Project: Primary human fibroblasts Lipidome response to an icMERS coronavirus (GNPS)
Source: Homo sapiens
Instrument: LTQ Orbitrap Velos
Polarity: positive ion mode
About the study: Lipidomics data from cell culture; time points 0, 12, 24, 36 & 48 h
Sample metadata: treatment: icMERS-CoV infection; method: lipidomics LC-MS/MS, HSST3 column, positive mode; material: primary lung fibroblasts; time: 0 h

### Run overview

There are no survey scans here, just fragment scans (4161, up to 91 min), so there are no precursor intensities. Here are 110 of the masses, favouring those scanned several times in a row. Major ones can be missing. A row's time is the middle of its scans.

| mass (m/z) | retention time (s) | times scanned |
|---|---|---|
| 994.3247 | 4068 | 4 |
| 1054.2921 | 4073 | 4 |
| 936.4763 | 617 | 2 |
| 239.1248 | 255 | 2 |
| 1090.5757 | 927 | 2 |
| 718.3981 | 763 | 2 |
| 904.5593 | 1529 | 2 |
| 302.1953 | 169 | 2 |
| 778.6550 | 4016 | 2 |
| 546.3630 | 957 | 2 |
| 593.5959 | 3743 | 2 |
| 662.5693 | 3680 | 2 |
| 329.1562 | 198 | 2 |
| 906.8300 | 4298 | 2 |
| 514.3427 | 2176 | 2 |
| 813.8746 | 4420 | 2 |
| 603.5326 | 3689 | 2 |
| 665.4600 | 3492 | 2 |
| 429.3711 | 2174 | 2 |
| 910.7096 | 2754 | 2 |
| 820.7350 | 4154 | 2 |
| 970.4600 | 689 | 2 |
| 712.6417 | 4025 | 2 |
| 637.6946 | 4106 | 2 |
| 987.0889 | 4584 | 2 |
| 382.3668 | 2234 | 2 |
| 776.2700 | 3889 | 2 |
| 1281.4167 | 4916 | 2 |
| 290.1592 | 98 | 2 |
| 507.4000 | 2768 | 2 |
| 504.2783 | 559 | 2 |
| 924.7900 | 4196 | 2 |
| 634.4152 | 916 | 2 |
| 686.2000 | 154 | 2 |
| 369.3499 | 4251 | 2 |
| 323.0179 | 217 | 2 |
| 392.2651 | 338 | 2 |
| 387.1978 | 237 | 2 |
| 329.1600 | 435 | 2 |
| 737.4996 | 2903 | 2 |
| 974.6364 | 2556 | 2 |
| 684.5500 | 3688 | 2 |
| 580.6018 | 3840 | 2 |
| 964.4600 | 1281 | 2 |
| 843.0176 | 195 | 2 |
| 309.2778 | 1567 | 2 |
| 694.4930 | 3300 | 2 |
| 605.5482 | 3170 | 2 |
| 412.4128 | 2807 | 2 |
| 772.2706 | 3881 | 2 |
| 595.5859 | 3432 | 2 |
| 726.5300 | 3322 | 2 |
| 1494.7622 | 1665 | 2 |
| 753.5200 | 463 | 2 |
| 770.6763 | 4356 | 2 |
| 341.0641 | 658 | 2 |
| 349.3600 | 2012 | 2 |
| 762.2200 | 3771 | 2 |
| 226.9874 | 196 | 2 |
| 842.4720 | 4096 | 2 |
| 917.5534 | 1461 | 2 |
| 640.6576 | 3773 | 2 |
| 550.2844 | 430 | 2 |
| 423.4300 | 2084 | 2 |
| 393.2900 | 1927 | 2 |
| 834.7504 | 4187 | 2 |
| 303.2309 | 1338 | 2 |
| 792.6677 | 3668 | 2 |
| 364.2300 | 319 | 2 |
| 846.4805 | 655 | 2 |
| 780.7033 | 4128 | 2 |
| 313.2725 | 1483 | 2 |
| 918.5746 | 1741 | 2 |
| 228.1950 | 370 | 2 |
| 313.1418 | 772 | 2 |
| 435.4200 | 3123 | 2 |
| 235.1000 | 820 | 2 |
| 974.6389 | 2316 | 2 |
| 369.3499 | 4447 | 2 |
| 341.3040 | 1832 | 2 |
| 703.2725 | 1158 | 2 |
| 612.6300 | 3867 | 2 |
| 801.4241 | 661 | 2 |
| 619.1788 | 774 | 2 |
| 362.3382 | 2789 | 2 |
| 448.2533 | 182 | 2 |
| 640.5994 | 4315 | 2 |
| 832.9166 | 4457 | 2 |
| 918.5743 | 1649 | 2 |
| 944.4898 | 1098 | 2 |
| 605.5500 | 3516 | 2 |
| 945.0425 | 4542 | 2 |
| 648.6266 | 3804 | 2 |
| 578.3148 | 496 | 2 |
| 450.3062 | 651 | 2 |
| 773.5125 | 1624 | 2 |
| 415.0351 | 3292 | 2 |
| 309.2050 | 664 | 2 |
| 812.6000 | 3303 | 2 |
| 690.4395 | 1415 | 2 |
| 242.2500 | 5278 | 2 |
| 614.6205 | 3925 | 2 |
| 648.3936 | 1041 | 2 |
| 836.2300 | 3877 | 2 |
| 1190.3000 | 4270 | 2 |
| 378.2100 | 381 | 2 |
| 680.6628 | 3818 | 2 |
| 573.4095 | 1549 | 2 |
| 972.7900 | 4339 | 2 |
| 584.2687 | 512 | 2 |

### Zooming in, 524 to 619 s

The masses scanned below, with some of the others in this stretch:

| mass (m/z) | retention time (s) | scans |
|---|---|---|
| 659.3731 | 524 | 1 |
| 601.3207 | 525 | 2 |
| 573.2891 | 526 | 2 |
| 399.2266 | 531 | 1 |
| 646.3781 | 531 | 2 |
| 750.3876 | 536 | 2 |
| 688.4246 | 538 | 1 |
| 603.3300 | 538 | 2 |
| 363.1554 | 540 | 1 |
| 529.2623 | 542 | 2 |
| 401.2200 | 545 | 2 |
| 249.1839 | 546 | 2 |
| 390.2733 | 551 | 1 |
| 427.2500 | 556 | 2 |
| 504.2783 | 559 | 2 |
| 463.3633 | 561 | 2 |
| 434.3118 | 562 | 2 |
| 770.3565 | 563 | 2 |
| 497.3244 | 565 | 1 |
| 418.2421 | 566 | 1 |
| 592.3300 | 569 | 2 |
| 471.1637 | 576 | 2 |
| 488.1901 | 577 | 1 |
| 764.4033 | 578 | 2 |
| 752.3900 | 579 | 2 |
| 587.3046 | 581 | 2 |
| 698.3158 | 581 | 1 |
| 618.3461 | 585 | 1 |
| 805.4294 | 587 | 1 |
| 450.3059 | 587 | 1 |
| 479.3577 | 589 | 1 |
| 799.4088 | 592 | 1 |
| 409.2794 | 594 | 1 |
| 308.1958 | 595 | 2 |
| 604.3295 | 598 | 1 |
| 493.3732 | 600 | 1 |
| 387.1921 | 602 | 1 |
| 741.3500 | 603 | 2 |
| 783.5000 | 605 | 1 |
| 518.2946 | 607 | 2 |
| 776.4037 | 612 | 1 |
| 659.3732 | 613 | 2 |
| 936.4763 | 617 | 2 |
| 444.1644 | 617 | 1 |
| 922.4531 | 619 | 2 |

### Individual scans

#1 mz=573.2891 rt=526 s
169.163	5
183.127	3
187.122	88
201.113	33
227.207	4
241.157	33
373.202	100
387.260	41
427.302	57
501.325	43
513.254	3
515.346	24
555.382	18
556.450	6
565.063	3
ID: The ion is C28H45O12+. A better scan would help confirm this. Some main peaks are unassigned, so the spectrum may be mixed.

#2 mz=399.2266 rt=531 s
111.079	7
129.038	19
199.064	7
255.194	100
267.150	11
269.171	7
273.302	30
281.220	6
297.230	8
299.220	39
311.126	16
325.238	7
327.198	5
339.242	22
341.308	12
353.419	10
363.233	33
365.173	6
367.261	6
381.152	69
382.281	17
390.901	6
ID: Peaks explained: 311.126 C19H19O4+, 297.230 C20H29N2+, 255.194 C15H27O3+. Best ion formula, uncertain: C23H31N2O4+.

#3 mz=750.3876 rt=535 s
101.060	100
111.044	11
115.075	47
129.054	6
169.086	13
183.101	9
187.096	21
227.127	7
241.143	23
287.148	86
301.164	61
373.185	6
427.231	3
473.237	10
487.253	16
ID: Ion C35H60NO16+, likely [M+NH4]+ of C35H56O16; structure open.

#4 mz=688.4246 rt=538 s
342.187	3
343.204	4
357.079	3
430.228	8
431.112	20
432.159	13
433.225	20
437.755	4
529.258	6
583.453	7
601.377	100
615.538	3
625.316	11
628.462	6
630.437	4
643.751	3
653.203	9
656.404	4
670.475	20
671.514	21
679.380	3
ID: Tentative formulas, best first: C35H62NO12+, score 0.25.

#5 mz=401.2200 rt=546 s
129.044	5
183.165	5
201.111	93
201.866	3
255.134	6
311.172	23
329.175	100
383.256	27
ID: Possibly a dimer of the ion at 201.111. Small ions: 129.044 C8H5N2+. Tentative formulas, best first: C18H33N4O4S+, score 0.09.

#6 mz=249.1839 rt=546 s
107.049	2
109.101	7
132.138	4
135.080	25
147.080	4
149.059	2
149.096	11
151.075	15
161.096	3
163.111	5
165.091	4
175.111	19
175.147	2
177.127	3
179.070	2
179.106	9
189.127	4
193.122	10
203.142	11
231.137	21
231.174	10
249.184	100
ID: Peaks explained: 175.111 C12H15O+, 151.075 C9H11O2+, 135.080 C9H11O+. Ion C16H25O2+, likely [M+H]+ of C16H24O2; structure open.

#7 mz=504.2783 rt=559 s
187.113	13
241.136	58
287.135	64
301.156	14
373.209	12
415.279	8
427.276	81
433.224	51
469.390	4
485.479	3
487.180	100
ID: Best ion formula, uncertain: C24H42NO10+. A better scan would help confirm this.

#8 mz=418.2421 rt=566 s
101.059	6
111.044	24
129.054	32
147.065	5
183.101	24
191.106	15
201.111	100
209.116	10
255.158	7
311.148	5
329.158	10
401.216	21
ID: Peaks explained: 201.111 C10H17O4+, 129.054 C6H9O3+. Tentative: (AA-BD)2 cylic (C20H32O8, [M+NH4]+), O=C1CCCCC(=O)OCCCCOC(=O)CCCCC(=O)OCCCCO1, or a close isomer.

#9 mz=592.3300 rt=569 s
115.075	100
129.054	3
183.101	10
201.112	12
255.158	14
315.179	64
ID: Peaks explained: 315.179 C16H27O6+, 115.075 C6H11O2+. Ion C28H50NO12+, likely [M+NH4]+ of C28H46O12; structure open. Class: Carboxylic acids and derivatives.
Candidates for C28H46O12 [M+NH4]+, with the chance of each: CC(=O)OCCCCOC(=O)CCCCC(=O)OCCCCOC(=O)CCCCC(=O)OCCCCOC(C)=O (in silico): 12%; none of these: 88%

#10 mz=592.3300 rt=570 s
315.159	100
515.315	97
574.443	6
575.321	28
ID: The ion is C28H50NO12+. A better scan would help confirm this. Some main peaks are unassigned, so the spectrum may be mixed.

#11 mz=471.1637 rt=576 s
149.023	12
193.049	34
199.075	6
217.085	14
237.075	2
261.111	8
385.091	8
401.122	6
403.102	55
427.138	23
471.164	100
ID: Neutral losses: C5H8 to 403.102. Assigned product ions: 427.138 C23H23O8+, 403.102 C20H19O9+, 261.111 C15H17O4+, 217.085 C13H13O3+, 193.049 C10H9O4+, 149.023 C8H5O3+. Best ion formula, uncertain: C25H27O9+.
Candidates for C25H26O9 [M+H]+, with the chance of each: O=C1OCCCCCOC(=O)c2ccc(cc2)C(=O)OCCOCCOC(=O)c2ccc1cc2 (in silico): 9%; CC1(C)COC(=O)c2ccc(cc2)C(=O)OCCOCCOC(=O)c2ccc(cc2)C(=O)OC1 (in silico): 3%; none of these: 88%

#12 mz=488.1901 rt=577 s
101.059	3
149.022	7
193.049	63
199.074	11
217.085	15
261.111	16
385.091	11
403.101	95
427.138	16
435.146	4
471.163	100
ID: Neutral losses: NH3 to 471.163. Assigned product ions: 471.163 C25H27O9+, 403.101 C20H19O9+, 193.049 C10H9O4+. Ion C25H30NO9+, likely [M+NH4]+ of C25H26O9; structure open.
Candidates for C25H26O9 [M+NH4]+, with the chance of each: O=C1OCCCCCOC(=O)c2ccc(cc2)C(=O)OCCOCCOC(=O)c2ccc1cc2 (in silico): 14%; none of these: 86%

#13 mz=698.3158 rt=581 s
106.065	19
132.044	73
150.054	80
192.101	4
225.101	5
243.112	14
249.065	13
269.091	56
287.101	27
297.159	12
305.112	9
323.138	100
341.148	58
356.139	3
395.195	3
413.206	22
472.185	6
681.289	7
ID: Small ions: 106.065 C7H8N+.

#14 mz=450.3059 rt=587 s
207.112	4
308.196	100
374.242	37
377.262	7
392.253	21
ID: Not annotated.

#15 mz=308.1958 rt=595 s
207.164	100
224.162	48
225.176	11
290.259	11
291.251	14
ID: Best ion formula, uncertain: C16H26N3O3+. A better scan would help confirm this.

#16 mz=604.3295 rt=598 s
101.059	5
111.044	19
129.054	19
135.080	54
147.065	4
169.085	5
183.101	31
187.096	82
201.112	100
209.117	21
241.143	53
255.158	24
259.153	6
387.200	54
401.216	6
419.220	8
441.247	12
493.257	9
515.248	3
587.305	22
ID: Neutral losses: NH3 to 587.305. Assigned product ions: 387.200 C19H31O8+, 241.143 C13H21O4+, 201.112 C10H17O4+, 187.096 C9H15O4+, 183.101 C10H15O3+, 135.080 C9H11O+. Best ion formula, uncertain: C29H50NO12+.

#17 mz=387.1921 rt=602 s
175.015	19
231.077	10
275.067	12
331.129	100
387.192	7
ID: Neutral losses: C4H8 to 331.129. Tentative formulas, best first: C19H32O6P+, score 0.28. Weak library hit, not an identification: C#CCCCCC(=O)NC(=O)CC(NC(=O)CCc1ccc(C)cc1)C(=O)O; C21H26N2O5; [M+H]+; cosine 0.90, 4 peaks.

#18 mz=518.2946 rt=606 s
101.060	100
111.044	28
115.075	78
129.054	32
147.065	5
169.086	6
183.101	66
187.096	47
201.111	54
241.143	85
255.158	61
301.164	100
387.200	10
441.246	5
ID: Fragments: 301.164 C15H25O6+, 241.143 C13H21O4+, 101.060 C5H9O2+. Ion C25H44NO10+, likely [M+NH4]+ of C25H40O10; structure open.

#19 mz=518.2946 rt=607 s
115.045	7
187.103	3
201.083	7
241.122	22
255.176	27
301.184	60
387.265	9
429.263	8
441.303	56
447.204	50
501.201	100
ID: Best ion formula, uncertain: C25H44NO10+. A better scan would help confirm this. Some main peaks are unassigned, so the spectrum may be mixed.

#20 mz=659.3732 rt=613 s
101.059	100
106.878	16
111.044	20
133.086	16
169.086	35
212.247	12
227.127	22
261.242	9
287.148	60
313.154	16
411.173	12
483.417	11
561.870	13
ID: Tentative formulas, best first: C35H56NaO10+, score 0.19.

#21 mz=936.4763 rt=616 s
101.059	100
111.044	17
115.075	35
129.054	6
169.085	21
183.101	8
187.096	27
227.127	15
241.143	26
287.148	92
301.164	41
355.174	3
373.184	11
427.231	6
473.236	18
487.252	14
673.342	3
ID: Fragments: 287.148 C14H23O6+, 101.059 C5H9O2+. Ion C44H74NO20+, likely [M+NH4]+ of C44H70O20; structure open. Class: Carboxylic acids and derivatives.

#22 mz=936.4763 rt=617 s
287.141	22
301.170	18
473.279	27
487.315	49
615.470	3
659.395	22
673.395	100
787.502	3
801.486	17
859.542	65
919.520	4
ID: Best ion formula, uncertain: C44H74NO20+. A better scan would help confirm this.

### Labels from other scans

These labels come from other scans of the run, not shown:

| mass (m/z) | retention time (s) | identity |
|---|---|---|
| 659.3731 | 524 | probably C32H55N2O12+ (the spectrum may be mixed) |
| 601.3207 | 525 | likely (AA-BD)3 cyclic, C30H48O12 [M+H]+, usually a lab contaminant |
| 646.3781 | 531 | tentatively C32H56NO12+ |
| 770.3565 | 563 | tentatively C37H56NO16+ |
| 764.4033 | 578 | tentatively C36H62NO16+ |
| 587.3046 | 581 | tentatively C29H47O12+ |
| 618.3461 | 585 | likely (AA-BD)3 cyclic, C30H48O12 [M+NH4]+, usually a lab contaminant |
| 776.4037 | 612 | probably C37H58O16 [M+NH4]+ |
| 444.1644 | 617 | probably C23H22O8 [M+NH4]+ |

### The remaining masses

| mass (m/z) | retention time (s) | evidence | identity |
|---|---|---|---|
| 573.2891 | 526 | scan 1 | probably C28H45O12+ (the spectrum may be mixed) |
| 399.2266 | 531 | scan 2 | tentatively C23H31N2O4+ |
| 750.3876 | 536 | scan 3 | probably C35H56O16 [M+NH4]+ |
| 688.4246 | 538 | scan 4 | no label |
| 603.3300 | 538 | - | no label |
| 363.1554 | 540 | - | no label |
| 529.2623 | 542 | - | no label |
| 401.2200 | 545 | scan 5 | no label |
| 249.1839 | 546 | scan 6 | probably C16H24O2 [M+H]+ |
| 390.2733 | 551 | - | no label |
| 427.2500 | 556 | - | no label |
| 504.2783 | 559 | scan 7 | tentatively C24H42NO10+ |
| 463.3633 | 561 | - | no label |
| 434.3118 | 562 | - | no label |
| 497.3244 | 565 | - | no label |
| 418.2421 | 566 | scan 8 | tentatively (AA-BD)2 cylic or an isomer, C20H32O8 [M+NH4]+, usually a lab contaminant |
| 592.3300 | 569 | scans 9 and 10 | probably C28H46O12 [M+NH4]+ |
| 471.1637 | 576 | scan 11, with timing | probably [M+H]+ of the molecule that gives 488.1901 (C25H26O9) |
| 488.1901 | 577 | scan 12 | probably C25H26O9 [M+NH4]+ |
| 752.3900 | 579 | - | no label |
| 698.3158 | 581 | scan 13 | no label |
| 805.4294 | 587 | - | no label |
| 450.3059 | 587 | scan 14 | no label |
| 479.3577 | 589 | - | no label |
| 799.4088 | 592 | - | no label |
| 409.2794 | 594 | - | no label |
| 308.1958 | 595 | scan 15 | tentatively C16H26N3O3+ |
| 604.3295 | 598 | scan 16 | tentatively C29H50NO12+ |
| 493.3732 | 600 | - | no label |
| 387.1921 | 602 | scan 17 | no label |
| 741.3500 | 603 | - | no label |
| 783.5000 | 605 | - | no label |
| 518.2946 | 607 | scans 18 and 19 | probably C25H40O10 [M+NH4]+ |
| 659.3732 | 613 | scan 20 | no label |
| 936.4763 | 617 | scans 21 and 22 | probably C44H70O20 [M+NH4]+ |
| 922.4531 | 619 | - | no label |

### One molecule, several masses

- At 577 s, 2 masses probably come from one molecule, C25H26O9: 488.1901 [M+NH4]+ and 471.1637 [M+H]+.